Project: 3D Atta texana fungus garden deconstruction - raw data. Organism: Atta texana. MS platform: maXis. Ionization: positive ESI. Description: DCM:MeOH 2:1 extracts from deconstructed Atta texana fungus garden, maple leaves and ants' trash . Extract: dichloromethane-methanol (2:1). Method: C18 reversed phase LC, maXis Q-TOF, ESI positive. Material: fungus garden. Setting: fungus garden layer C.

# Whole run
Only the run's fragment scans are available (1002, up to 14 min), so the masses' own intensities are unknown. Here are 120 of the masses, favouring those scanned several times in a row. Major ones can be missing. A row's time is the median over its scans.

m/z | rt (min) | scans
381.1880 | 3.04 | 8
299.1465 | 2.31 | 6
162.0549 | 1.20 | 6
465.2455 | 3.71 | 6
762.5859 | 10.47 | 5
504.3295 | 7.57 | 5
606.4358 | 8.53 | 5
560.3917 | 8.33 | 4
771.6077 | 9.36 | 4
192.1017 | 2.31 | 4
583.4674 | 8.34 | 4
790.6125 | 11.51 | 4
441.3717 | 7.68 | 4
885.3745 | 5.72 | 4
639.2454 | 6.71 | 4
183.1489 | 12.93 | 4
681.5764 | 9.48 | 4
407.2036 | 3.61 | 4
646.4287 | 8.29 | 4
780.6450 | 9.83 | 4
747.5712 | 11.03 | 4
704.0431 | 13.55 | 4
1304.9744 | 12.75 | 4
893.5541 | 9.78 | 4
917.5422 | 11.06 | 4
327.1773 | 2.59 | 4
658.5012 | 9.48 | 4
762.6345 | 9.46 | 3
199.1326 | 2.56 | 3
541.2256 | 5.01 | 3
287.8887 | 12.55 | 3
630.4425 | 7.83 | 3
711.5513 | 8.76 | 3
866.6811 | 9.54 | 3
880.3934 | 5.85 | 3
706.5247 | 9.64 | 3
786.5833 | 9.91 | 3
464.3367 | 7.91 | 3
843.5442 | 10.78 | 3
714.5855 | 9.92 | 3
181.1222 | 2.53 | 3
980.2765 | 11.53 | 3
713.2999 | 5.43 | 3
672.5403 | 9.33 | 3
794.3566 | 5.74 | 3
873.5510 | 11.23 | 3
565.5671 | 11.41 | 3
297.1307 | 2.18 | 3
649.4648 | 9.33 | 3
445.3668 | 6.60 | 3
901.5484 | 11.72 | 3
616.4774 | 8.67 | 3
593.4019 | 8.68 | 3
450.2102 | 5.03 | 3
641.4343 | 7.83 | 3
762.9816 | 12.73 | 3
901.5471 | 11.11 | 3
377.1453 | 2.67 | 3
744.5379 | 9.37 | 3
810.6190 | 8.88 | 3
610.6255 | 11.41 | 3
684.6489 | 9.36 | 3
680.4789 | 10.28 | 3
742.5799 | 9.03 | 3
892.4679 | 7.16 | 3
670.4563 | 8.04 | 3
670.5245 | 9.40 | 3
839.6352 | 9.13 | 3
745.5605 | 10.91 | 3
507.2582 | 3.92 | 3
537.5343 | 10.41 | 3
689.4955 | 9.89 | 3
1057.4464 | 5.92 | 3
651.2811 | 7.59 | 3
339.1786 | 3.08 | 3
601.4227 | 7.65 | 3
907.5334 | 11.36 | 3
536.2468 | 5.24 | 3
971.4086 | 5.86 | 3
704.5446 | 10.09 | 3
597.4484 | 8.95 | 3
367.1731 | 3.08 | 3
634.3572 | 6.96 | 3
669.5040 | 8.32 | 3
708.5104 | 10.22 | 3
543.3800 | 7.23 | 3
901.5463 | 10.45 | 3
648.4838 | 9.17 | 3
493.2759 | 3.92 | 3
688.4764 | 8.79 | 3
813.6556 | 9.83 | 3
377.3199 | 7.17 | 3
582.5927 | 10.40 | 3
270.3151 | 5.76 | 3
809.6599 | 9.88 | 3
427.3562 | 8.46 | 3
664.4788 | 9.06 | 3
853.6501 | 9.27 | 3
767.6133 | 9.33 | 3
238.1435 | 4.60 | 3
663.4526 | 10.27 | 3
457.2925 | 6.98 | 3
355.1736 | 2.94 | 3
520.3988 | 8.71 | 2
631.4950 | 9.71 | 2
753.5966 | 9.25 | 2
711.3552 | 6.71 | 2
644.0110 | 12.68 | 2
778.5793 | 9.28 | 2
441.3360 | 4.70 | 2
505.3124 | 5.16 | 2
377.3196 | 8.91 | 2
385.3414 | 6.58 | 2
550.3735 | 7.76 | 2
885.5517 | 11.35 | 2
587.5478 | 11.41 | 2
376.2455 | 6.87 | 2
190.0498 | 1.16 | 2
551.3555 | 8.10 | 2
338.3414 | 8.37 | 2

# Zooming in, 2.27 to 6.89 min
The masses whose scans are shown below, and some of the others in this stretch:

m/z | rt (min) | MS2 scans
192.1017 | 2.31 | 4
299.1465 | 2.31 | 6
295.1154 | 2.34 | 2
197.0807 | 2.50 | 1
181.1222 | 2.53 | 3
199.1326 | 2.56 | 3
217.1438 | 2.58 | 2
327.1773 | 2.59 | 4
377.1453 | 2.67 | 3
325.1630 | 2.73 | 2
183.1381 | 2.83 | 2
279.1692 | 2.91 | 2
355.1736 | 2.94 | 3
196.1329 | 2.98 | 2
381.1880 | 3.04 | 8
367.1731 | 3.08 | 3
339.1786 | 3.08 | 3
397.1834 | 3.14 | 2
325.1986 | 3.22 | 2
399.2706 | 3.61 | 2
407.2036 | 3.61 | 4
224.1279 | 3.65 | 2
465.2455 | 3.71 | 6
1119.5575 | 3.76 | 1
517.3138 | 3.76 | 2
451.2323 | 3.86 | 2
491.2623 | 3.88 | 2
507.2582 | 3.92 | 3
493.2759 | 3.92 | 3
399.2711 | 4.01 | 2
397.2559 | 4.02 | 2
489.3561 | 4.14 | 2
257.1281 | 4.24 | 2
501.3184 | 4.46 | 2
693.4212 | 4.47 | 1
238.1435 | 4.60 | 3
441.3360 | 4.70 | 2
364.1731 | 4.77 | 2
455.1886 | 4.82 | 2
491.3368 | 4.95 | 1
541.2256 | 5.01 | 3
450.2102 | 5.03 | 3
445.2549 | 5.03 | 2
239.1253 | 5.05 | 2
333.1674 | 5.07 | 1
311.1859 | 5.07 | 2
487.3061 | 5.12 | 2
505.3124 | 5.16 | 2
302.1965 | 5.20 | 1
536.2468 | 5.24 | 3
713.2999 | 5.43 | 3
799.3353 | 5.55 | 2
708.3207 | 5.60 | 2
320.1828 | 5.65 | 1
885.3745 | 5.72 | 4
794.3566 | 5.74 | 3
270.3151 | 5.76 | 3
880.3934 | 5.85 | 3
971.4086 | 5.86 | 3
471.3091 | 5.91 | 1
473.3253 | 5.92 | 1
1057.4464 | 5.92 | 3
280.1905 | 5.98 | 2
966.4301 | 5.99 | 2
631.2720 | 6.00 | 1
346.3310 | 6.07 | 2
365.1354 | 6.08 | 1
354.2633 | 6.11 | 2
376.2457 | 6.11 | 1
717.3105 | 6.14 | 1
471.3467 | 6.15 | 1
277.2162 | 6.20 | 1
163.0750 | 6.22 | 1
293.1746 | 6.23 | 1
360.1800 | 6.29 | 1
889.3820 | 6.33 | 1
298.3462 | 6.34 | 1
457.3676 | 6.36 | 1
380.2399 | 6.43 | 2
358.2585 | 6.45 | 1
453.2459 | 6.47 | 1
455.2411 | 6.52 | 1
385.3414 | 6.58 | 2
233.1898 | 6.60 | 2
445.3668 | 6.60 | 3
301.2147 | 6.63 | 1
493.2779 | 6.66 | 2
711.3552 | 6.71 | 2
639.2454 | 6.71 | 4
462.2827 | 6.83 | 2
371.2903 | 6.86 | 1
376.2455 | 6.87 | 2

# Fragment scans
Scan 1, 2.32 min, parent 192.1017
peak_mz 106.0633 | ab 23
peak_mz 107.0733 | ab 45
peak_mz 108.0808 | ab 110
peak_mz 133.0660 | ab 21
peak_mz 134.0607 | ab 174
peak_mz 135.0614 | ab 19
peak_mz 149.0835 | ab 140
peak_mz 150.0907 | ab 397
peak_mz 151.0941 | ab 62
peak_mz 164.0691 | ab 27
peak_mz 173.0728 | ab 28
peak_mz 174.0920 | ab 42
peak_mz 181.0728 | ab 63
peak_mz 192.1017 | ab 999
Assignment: Composition C11H14NO2+; not identified further. Confidence 1.00. Likely class: Pyridines and derivatives.
Peak formulas, by exact mass:
- m/z 192.1017 C11H14NO2+ precursor
- m/z 174.0920 C11H12NO+ (loss of H2O)
- m/z 150.0907 C9H12NO+ (loss of C2H2O)
- m/z 149.0835 C9H11NO+•
- m/z 134.0607 C8H8NO+ (loss of C3H6O)
- m/z 108.0808 C7H10N+ (loss of C4H4O2)
- m/z 107.0733 C7H9N+•

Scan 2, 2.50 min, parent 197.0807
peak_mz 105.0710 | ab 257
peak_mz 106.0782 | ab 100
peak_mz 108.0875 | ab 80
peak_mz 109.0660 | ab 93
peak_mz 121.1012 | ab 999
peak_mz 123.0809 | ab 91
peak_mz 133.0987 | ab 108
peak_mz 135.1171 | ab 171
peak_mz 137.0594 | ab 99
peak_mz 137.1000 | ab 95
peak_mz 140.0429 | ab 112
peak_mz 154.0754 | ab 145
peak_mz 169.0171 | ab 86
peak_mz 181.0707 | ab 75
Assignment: Composition C10H13O4+; not identified further. Confidence 0.94.
Peak formulas, by exact mass:
- m/z 137.0594 C8H9O2+ (loss of C2H4O2)
- m/z 123.0809 C8H11O+ (loss of C2H2O3)
- m/z 106.0782 C8H10+•

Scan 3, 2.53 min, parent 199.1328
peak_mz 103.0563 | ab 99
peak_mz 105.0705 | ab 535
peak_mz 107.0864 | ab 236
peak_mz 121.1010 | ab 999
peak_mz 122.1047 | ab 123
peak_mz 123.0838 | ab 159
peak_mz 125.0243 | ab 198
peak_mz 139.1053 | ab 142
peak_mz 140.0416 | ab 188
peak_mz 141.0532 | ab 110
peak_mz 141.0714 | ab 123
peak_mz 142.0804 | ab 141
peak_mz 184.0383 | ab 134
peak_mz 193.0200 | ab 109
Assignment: Composition C11H19O3+; not identified further. Confidence 0.96.
Peak formulas, by exact mass:
- m/z 121.1010 C9H13+ (loss of C2H6O3)
- m/z 107.0864 C8H11+ (loss of C3H8O3)
- m/z 105.0705 C8H9+

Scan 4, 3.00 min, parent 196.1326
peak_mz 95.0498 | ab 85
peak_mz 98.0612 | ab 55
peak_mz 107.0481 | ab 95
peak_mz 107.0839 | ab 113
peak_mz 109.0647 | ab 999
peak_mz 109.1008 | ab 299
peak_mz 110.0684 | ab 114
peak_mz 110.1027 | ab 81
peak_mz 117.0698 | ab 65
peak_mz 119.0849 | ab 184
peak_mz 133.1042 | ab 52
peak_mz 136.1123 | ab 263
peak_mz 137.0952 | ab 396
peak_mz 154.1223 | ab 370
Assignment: Composition C11H18NO2+; not identified further. Confidence 1.00.
Peak formulas, by exact mass:
- m/z 154.1223 C9H16NO+ (loss of C2H2O)
- m/z 137.0952 C9H13O+ (loss of C2H5NO)
- m/z 136.1123 C9H14N+ (loss of C2H4O2)
- m/z 119.0849 C9H11+ (loss of C2H7NO2)
- m/z 117.0698 C9H9+
- m/z 109.1008 C8H13+ (loss of C3H5NO2)
- m/z 109.0647 C7H9O+ (loss of C4H9NO)
- m/z 107.0481 C7H7O+ (loss of C4H11NO)
- m/z 95.0498 C6H7O+

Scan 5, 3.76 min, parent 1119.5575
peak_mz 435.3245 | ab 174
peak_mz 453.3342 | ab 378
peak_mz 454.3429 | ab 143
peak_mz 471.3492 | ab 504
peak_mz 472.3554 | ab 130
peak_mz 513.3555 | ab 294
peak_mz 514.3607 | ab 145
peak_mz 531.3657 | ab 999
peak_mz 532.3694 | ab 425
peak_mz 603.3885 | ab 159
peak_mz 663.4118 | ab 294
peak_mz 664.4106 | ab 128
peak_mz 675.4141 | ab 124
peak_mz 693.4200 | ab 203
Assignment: Composition C54H87O24+; not identified further.

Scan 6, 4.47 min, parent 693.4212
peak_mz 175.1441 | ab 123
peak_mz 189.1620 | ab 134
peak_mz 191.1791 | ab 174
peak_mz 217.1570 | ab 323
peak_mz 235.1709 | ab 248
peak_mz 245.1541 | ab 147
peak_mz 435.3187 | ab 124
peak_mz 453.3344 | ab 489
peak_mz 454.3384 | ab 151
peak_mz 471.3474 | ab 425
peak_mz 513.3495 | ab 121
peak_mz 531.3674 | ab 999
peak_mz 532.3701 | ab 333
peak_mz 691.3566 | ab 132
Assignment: Tentative composition C38H61O11+. Confidence 0.54.
Peak formulas, by exact mass:
- m/z 531.3674 C32H51O6+
- m/z 471.3474 C30H47O4+
- m/z 453.3344 C30H45O3+
- m/z 245.1541 C16H21O2+
- m/z 191.1791 C14H23+

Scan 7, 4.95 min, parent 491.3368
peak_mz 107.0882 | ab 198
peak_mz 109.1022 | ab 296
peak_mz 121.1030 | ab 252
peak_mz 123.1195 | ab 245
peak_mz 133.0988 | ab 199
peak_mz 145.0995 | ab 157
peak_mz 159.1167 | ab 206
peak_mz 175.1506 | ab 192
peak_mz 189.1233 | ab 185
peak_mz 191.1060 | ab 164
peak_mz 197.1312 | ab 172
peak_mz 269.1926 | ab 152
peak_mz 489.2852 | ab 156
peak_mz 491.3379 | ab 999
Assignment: Tentative composition C29H47O6+.

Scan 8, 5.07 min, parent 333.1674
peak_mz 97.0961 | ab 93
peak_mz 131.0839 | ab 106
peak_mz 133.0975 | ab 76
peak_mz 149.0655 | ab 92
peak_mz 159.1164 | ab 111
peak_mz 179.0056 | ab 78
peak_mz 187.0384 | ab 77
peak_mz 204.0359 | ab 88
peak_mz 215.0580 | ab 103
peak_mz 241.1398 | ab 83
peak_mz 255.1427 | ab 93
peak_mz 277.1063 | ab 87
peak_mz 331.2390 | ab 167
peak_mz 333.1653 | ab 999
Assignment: Tentative composition C17H26NaO5+. Another ion of the same compound would help confirm this.

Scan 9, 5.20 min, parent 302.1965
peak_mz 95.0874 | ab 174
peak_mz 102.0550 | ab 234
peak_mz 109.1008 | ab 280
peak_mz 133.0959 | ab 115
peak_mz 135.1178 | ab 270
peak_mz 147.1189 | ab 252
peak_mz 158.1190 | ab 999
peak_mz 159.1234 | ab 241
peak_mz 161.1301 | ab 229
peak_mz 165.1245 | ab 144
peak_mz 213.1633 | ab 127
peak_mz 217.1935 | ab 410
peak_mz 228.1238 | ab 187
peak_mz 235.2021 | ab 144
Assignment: Small ions: 109.1008 C8H13+, 102.0550 C4H8NO2+. No confident formula. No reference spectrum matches.

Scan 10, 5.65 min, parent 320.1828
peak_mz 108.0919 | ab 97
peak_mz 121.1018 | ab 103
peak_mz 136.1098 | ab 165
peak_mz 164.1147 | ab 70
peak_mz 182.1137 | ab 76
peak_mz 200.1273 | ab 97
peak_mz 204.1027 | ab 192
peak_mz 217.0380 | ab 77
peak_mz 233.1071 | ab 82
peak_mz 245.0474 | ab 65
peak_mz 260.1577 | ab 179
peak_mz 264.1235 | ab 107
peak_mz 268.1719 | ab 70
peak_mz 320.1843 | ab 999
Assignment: Tentative composition C16H27NNaO4+. This scan alone may not settle the call.

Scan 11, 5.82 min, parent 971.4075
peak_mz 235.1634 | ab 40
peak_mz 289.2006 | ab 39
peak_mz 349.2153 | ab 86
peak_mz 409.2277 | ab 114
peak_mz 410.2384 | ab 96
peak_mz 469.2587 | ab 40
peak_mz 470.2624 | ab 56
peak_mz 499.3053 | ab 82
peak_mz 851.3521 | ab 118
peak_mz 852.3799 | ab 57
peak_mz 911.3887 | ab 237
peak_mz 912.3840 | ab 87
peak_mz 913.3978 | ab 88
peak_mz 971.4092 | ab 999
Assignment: Precursor loses C2H4O2 to 911.3887. No confident formula. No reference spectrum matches.

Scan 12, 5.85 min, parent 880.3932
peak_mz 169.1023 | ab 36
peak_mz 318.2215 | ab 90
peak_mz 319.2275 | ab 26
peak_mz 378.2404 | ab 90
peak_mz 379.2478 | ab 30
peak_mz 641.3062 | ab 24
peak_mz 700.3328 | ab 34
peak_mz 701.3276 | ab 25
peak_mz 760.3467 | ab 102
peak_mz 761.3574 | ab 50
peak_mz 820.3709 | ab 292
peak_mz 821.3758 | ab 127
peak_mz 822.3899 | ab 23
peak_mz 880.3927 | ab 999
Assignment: Precursor loses C2H4O2 to 820.3709, C6H12O6 to 700.3328. No confident formula. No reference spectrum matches.

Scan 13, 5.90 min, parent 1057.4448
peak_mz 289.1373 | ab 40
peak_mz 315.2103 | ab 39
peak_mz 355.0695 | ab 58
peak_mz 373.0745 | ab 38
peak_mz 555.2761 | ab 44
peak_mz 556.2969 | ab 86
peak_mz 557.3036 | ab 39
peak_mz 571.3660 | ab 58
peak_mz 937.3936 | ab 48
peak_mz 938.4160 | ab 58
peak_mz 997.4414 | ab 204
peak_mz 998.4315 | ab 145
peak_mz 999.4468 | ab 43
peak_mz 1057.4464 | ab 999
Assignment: Tentative composition C48H74NaO24+. This scan alone may not settle the call.

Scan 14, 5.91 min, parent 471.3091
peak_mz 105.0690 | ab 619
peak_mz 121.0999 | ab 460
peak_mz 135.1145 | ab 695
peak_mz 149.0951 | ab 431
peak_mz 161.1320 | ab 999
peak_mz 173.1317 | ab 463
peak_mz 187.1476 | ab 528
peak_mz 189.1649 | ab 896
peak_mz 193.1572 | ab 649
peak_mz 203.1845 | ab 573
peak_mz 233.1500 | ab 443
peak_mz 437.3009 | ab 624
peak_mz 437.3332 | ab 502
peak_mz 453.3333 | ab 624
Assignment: Tentative composition C29H43O5+.

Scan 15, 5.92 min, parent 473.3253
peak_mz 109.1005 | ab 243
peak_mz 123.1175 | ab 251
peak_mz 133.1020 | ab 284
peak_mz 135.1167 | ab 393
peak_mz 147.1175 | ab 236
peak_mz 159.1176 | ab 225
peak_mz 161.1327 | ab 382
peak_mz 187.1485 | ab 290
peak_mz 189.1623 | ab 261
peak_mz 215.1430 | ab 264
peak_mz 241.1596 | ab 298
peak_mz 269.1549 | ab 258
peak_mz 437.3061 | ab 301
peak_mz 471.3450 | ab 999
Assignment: Composition C29H45O5+; not identified further. Confidence 0.93.
Peak formulas, by exact mass:
- m/z 437.3061 C29H41O3+ (loss of 2 H2O)
- m/z 241.1596 C17H21O+
- m/z 215.1430 C15H19O+
- m/z 187.1485 C14H19+
- m/z 161.1327 C12H17+
- m/z 159.1176 C12H15+
- m/z 147.1175 C11H15+
- m/z 135.1167 C10H15+
- m/z 133.1020 C10H13+
- m/z 123.1175 C9H15+
- m/z 109.1005 C8H13+

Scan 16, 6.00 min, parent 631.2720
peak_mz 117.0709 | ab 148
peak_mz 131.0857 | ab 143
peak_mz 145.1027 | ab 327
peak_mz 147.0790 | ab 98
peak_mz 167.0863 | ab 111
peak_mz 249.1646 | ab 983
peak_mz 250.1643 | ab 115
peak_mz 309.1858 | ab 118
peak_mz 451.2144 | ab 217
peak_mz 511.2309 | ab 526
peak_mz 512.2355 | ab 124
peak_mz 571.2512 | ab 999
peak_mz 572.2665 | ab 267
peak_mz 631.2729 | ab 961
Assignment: Likely formula C31H44O12 ([M+Na]+, ion C31H44NaO12+). Confidence 0.91.
Peak formulas, by exact mass:
- m/z 631.2729 C31H44NaO12+ precursor
- m/z 571.2512 C29H40NaO10+ (loss of C2H4O2)
- m/z 451.2144 C18H36NaO11+
- m/z 309.1858 C21H25O2+
- m/z 249.1646 C19H21+
- m/z 167.0863 C13H11+
- m/z 131.0857 C10H11+

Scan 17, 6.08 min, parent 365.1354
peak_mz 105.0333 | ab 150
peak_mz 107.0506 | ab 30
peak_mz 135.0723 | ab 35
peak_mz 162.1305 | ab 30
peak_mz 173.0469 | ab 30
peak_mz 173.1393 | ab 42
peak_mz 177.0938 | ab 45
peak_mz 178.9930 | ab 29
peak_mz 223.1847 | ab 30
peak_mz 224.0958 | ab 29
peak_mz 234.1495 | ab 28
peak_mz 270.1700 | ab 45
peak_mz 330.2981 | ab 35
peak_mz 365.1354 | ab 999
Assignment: Tentative composition C20H22NaO5+.

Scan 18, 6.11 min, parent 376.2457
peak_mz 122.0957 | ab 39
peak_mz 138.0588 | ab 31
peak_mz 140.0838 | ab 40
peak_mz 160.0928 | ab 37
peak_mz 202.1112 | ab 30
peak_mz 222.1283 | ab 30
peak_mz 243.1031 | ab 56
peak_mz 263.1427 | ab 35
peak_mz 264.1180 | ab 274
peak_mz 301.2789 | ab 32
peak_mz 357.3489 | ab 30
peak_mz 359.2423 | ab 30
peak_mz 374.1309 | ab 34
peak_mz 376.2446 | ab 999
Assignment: Composition C20H35NNaO4+; not identified further. Another ion of the same compound would help confirm this.

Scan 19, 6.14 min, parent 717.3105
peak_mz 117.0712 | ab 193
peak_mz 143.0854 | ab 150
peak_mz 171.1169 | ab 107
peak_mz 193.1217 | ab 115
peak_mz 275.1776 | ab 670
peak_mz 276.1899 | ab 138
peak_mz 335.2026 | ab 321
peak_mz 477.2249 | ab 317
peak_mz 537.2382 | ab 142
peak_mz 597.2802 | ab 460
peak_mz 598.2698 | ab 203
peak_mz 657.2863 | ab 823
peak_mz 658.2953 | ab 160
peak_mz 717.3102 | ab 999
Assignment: Tentative composition C35H50NaO14+. This scan alone may not settle the call. Confidence 0.87.
Peak formulas, by exact mass:
- m/z 717.3102 C35H50NaO14+ precursor
- m/z 657.2863 C33H46NaO12+ (loss of C2H4O2)
- m/z 477.2249 C27H34NaO6+
- m/z 193.1217 C12H17O2+
- m/z 171.1169 C13H15+
- m/z 143.0854 C11H11+

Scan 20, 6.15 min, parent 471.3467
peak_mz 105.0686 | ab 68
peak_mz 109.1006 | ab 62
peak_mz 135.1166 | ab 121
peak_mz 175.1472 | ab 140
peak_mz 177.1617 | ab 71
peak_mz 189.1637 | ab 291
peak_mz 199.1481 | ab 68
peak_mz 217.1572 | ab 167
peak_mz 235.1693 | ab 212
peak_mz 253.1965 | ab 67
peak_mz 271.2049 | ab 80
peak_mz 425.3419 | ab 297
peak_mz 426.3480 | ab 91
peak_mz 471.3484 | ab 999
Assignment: [M+H]+ of C30H46O4, probably enoxolone, CC1(C(=O)O)CCC2(C)CCC3(C)C(=CC(=O)C4C5(C)CCC(O)C(C)(C)C5CCC43C)C2C1. Confidence 0.86. Likely class: Prenol lipids.
Chance of each structure for C30H46O4 [M+H]+:
- enoxolone, CC1(C(=O)O)CCC2(C)CCC3(C)C(=CC(=O)C4C5(C)CCC(O)C(C)(C)C5CCC43C)C2C1: 0.86
- other: 0.14
Peak formulas, by exact mass:
- m/z 471.3484 C30H47O4+ precursor
- m/z 425.3419 C29H45O2+ (loss of CH2O2)
- m/z 271.2049 C19H27O+
- m/z 235.1693 C15H23O2+
- m/z 199.1481 C15H19+
- m/z 189.1637 C14H21+
- m/z 175.1472 C13H19+
- m/z 135.1166 C10H15+
- m/z 109.1006 C8H13+

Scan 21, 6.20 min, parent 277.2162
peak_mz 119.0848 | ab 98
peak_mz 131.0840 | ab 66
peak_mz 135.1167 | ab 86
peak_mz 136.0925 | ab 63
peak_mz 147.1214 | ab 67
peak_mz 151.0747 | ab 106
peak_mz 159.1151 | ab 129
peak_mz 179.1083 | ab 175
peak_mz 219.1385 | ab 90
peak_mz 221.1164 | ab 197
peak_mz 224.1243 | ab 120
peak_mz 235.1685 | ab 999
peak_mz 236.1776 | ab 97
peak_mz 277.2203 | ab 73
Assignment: Tentative composition C18H29O2+. Confidence 0.89.
Peak formulas, by exact mass:
- m/z 235.1685 C15H23O2+ (loss of C3H6)
- m/z 219.1385 C14H19O2+ (loss of C4H10)
- m/z 151.0747 C9H11O2+
- m/z 135.1167 C10H15+
- m/z 119.0848 C9H11+

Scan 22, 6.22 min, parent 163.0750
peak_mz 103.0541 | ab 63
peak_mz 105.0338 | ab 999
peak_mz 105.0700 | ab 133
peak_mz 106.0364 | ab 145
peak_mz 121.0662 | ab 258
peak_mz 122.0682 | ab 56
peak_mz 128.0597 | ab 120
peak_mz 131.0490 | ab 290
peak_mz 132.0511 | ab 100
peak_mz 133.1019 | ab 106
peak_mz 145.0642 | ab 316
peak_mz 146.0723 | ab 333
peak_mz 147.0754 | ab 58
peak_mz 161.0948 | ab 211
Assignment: [M+H]+ of C10H10O2, probably Benzoylacetone, CC(=O)CC(=O)c1ccccc1. Confidence 0.75.
Chance of each structure for C10H10O2 [M+H]+:
- Benzoylacetone, CC(=O)CC(=O)c1ccccc1: 0.75
- other: 0.25
Peak formulas, by exact mass:
- m/z 146.0723 C10H10O+•
- m/z 145.0642 C10H9O+ (loss of H2O)
- m/z 131.0490 C9H7O+ (loss of CH4O)
- m/z 105.0700 C8H9+ (loss of C2H2O2)
- m/z 105.0338 C7H5O+ benzoyl
- m/z 103.0541 C8H7+ (loss of C2H4O2)

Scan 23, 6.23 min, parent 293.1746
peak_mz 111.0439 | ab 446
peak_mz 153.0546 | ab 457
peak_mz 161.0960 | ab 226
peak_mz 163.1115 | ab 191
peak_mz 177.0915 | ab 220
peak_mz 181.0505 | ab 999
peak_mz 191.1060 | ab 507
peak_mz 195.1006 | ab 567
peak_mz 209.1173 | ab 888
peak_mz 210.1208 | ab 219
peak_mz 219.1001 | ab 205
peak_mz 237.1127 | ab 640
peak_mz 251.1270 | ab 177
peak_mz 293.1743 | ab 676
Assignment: Likely formula C17H24O4 ([M+H]+, ion C17H25O4+). Confidence 0.79.
Peak formulas, by exact mass:
- m/z 293.1743 C17H25O4+ precursor
- m/z 251.1270 C14H19O4+ (loss of C3H6)
- m/z 237.1127 C13H17O4+ (loss of C4H8)
- m/z 209.1173 C12H17O3+ (loss of C5H8O)
- m/z 195.1006 C11H15O3+ (loss of C6H10O)
- m/z 191.1060 C12H15O2+
- m/z 177.0915 C11H13O2+
- m/z 163.1115 C11H15O+
- m/z 161.0960 C11H13O+
- m/z 153.0546 C8H9O3+
- m/z 111.0439 C6H7O2+

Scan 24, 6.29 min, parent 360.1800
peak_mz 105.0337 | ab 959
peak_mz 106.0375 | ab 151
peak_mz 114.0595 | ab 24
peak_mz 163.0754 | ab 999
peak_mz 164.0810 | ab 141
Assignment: [M+NH4]+ of C20H22O5; best candidate, uncertain: Di(propylene glycol) dibenzoate, CC(COCC(C)OC(=O)c1ccccc1)OC(=O)c1ccccc1. Confidence 0.62. Likely class: Benzene and substituted derivatives.
Chance of each structure for C20H22O5 [M+NH4]+:
- Di(propylene glycol) dibenzoate, CC(COCC(C)OC(=O)c1ccccc1)OC(=O)c1ccccc1: 0.62
- 2-(2-benzoyloxypropoxy)propyl benzoate, CC(COC(=O)c1ccccc1)OCC(C)OC(=O)c1ccccc1: 0.14
- 2-(1-benzoyloxypropan-2-yloxy)propyl benzoate, CC(COC(=O)c1ccccc1)OC(C)COC(=O)c1ccccc1: 0.06
- 3-(3-benzoyloxypropoxy)propyl benzoate, O=C(OCCCOCCCOC(=O)c1ccccc1)c1ccccc1: 0.04
- other: 0.14
Peak formulas, by exact mass:
- m/z 163.0754 C10H11O2+
- m/z 105.0337 C7H5O+

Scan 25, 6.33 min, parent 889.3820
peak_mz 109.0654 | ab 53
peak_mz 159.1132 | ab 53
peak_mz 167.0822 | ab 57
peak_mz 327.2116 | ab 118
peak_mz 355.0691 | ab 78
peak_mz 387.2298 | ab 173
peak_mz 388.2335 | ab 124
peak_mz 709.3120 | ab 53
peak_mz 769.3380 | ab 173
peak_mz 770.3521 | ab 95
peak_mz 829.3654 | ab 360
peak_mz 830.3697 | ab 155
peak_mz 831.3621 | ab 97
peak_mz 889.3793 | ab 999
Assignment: Tentative composition C43H62NaO18+. This scan alone may not settle the call. Confidence 0.82.
Peak formulas, by exact mass:
- m/z 889.3793 C43H62NaO18+ precursor
- m/z 829.3654 C43H57O16+
- m/z 770.3521 C41H54O14+•
- m/z 769.3380 C39H54NaO14+
- m/z 327.2116 C25H27+
- m/z 109.0654 C7H9O+

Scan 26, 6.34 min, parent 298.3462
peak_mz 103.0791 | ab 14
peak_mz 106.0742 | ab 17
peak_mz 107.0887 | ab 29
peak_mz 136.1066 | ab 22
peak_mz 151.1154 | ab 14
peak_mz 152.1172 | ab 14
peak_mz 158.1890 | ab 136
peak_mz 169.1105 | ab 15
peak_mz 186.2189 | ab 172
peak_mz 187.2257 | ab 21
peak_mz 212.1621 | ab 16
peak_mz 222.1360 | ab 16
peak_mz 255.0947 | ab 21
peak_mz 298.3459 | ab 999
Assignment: Tentative composition C20H44N+.

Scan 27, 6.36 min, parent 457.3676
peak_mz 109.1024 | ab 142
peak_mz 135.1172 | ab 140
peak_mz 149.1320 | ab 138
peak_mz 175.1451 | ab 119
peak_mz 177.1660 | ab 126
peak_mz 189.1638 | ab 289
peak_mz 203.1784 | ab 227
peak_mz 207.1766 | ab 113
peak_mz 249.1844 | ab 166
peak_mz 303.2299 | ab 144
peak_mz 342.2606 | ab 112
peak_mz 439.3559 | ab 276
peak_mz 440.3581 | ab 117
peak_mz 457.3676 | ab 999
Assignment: Composition C30H49O3+; not identified further.

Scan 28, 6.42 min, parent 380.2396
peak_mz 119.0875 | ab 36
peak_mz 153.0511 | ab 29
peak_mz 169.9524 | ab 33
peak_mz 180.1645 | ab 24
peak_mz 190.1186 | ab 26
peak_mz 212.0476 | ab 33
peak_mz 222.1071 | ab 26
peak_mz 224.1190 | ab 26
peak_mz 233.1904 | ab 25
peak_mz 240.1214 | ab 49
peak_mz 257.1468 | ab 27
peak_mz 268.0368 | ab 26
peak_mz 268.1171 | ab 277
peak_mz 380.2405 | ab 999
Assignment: Tentative composition C19H35NNaO5+. This scan alone may not settle the call.

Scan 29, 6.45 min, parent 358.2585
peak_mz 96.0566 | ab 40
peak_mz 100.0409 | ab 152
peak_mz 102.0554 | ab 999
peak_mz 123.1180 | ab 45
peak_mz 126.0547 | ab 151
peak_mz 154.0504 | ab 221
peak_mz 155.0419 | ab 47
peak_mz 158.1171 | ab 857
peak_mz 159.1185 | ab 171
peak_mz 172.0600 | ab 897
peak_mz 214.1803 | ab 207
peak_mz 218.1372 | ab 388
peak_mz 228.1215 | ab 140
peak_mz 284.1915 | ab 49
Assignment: Likely formula C19H35NO5 ([M+H]+, ion C19H36NO5+). Confidence 0.84. Likely class: Carboxylic acids and derivatives.
Peak formulas, by exact mass:
- m/z 214.1803 C12H24NO2+
- m/z 172.0600 C7H10NO4+
- m/z 158.1171 C8H16NO2+
- m/z 154.0504 C7H8NO3+
- m/z 126.0547 C6H8NO2+
- m/z 102.0554 C4H8NO2+

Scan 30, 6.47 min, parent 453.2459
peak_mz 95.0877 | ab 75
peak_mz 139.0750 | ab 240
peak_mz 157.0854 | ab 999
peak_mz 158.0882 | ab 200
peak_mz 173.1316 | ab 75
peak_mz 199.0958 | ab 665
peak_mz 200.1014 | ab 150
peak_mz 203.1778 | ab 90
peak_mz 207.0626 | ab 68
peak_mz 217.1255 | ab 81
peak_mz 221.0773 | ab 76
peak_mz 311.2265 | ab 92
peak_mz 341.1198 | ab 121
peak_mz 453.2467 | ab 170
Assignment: Likely formula C22H38O8 ([M+Na]+, ion C22H38NaO8+). This scan alone may not settle the call. Confidence 0.79.
Peak formulas, by exact mass:
- m/z 453.2467 C22H38NaO8+ precursor
- m/z 341.1198 C14H22NaO8+
- m/z 221.0773 C10H14NaO4+
- m/z 207.0626 C9H12NaO4+
- m/z 199.0958 C10H15O4+
- m/z 173.1316 C13H17+
- m/z 157.0854 C8H13O3+
- m/z 139.0750 C8H11O2+

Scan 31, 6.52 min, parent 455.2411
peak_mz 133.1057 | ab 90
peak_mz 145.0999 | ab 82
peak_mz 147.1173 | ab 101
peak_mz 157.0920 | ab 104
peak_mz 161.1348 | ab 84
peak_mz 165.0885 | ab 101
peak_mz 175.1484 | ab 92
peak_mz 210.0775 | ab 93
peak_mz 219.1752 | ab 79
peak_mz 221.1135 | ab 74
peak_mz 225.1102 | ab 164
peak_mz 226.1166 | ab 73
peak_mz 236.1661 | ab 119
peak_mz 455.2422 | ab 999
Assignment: Small ions: 147.1173 C11H15+. No confident formula. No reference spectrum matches.

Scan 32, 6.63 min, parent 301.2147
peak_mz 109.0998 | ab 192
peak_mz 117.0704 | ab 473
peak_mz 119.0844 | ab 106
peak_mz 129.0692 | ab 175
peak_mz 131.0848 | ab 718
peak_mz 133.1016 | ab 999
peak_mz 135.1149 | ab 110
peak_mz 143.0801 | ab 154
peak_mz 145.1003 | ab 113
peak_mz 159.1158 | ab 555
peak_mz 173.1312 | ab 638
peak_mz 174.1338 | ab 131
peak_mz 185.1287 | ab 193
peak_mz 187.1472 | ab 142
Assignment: Composition C20H29O2+; not identified further. Confidence 0.96. Likely class: Prenol lipids.
Peak formulas, by exact mass:
- m/z 187.1472 C14H19+
- m/z 159.1158 C12H15+
- m/z 145.1003 C11H13+
- m/z 133.1016 C10H13+
- m/z 131.0848 C10H11+
- m/z 129.0692 C10H9+
- m/z 119.0844 C9H11+
- m/z 117.0704 C9H9+

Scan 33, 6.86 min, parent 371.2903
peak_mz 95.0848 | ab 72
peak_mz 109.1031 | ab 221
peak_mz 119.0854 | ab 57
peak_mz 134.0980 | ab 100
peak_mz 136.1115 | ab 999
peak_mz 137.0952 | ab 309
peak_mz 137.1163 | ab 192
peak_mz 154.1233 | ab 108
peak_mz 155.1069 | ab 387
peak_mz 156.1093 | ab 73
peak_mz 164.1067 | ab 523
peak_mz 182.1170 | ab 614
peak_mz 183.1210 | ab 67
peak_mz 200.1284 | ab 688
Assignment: Likely formula C20H35NO4 ([M+NH4]+, ion C20H39N2O4+). Confidence 0.96. Likely class: Fatty Acyls.
Peak formulas, by exact mass:
- m/z 200.1284 C10H18NO3+
- m/z 182.1170 C10H16NO2+
- m/z 164.1067 C10H14NO+
- m/z 155.1069 C9H15O2+
- m/z 154.1233 C9H16NO+
- m/z 137.0952 C9H13O+
- m/z 136.1115 C9H14N+
- m/z 119.0854 C9H11+
- m/z 95.0848 C7H11+

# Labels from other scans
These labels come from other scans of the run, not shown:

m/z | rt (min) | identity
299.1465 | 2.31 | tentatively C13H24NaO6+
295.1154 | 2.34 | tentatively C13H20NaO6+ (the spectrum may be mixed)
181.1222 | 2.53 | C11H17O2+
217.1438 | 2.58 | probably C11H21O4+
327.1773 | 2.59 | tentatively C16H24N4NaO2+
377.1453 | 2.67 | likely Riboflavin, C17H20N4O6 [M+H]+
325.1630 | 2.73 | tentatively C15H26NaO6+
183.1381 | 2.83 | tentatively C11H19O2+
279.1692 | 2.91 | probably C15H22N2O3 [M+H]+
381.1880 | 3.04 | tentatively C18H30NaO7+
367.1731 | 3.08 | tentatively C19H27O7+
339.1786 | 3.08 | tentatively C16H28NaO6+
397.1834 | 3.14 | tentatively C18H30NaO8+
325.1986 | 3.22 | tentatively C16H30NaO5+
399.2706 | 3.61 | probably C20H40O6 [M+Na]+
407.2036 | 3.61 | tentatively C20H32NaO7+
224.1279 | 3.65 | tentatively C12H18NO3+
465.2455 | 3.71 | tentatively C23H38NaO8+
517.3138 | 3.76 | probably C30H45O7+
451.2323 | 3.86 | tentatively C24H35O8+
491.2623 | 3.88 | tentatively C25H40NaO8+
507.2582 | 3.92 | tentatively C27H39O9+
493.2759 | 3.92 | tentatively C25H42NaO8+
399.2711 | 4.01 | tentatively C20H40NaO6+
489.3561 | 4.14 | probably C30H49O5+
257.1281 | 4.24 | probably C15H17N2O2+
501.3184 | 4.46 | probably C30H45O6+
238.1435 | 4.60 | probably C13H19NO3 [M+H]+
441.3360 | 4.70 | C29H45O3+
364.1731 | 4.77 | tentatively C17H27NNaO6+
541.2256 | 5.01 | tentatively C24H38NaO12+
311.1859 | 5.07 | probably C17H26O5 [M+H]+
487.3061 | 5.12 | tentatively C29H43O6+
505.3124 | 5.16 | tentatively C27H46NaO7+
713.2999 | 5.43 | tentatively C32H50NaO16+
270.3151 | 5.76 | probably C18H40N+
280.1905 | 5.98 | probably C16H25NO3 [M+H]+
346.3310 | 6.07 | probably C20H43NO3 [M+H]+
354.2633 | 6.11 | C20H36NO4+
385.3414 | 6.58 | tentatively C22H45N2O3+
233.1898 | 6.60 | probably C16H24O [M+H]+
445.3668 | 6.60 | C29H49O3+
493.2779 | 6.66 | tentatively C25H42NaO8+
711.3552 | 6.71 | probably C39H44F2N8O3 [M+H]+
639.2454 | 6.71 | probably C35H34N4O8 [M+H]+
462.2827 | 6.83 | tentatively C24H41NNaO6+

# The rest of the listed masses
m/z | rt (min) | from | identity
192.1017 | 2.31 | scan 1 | C11H14NO2+
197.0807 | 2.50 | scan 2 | C10H13O4+
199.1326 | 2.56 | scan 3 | C11H19O3+
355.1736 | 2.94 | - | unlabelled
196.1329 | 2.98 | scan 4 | C11H18NO2+
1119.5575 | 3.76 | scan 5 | probably C54H87O24+
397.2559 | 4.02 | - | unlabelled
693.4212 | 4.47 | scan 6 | tentatively C38H61O11+
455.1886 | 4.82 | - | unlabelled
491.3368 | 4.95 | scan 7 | tentatively C29H47O6+
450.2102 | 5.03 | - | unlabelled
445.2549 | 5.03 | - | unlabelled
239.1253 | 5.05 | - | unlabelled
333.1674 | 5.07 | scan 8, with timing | probably [M+Na]+ of the molecule that gives 311.1859 (C17H26O5)
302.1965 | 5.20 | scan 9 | unlabelled
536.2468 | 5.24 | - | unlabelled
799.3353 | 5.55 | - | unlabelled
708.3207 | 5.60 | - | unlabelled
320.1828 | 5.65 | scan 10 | tentatively C16H27NNaO4+
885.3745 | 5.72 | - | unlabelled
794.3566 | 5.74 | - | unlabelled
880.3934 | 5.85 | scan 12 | unlabelled
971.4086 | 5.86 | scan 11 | unlabelled
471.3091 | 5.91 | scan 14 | tentatively C29H43O5+
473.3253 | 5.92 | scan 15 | C29H45O5+
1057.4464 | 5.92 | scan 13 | tentatively C48H74NaO24+
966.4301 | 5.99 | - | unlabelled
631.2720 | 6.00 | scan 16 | probably C31H44O12 [M+Na]+
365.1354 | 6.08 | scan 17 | tentatively C20H22NaO5+
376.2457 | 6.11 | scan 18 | probably C20H35NNaO4+
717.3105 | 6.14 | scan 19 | tentatively C35H50NaO14+
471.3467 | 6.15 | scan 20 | likely enoxolone, C30H46O4 [M+H]+
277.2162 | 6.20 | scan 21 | tentatively C18H29O2+
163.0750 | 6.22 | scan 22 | likely Benzoylacetone, C10H10O2 [M+H]+
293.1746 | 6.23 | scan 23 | probably C17H24O4 [M+H]+
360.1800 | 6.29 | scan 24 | tentatively Di(propylene glycol) dibenzoate, C20H22O5 [M+NH4]+, usually a lab contaminant
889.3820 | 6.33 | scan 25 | tentatively C43H62NaO18+
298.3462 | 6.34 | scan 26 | tentatively C20H44N+
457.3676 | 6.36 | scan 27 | probably C30H49O3+
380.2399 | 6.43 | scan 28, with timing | probably [M+Na]+ of the molecule that gives 358.2585 (C19H35NO5)
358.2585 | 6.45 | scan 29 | probably C19H35NO5 [M+H]+
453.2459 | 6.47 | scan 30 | probably C22H38O8 [M+Na]+
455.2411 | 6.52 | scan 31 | unlabelled
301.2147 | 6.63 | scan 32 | C20H29O2+
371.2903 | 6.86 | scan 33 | probably C20H35NO4 [M+NH4]+
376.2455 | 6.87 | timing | probably [M+Na]+ of the molecule that gives 371.2903 (C20H35NO4)

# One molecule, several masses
- At 5.07 min, 2 masses probably come from one molecule, C17H26O5: 311.1859 [M+H]+ and 333.1674 [M+Na]+.
- At 6.45 min, 2 masses probably come from one molecule, C19H35NO5: 358.2585 [M+H]+ and 380.2399 [M+Na]+.
- At 6.86 min, 2 masses probably come from one molecule, C20H35NO4: 371.2903 [M+NH4]+ and 376.2455 [M+Na]+.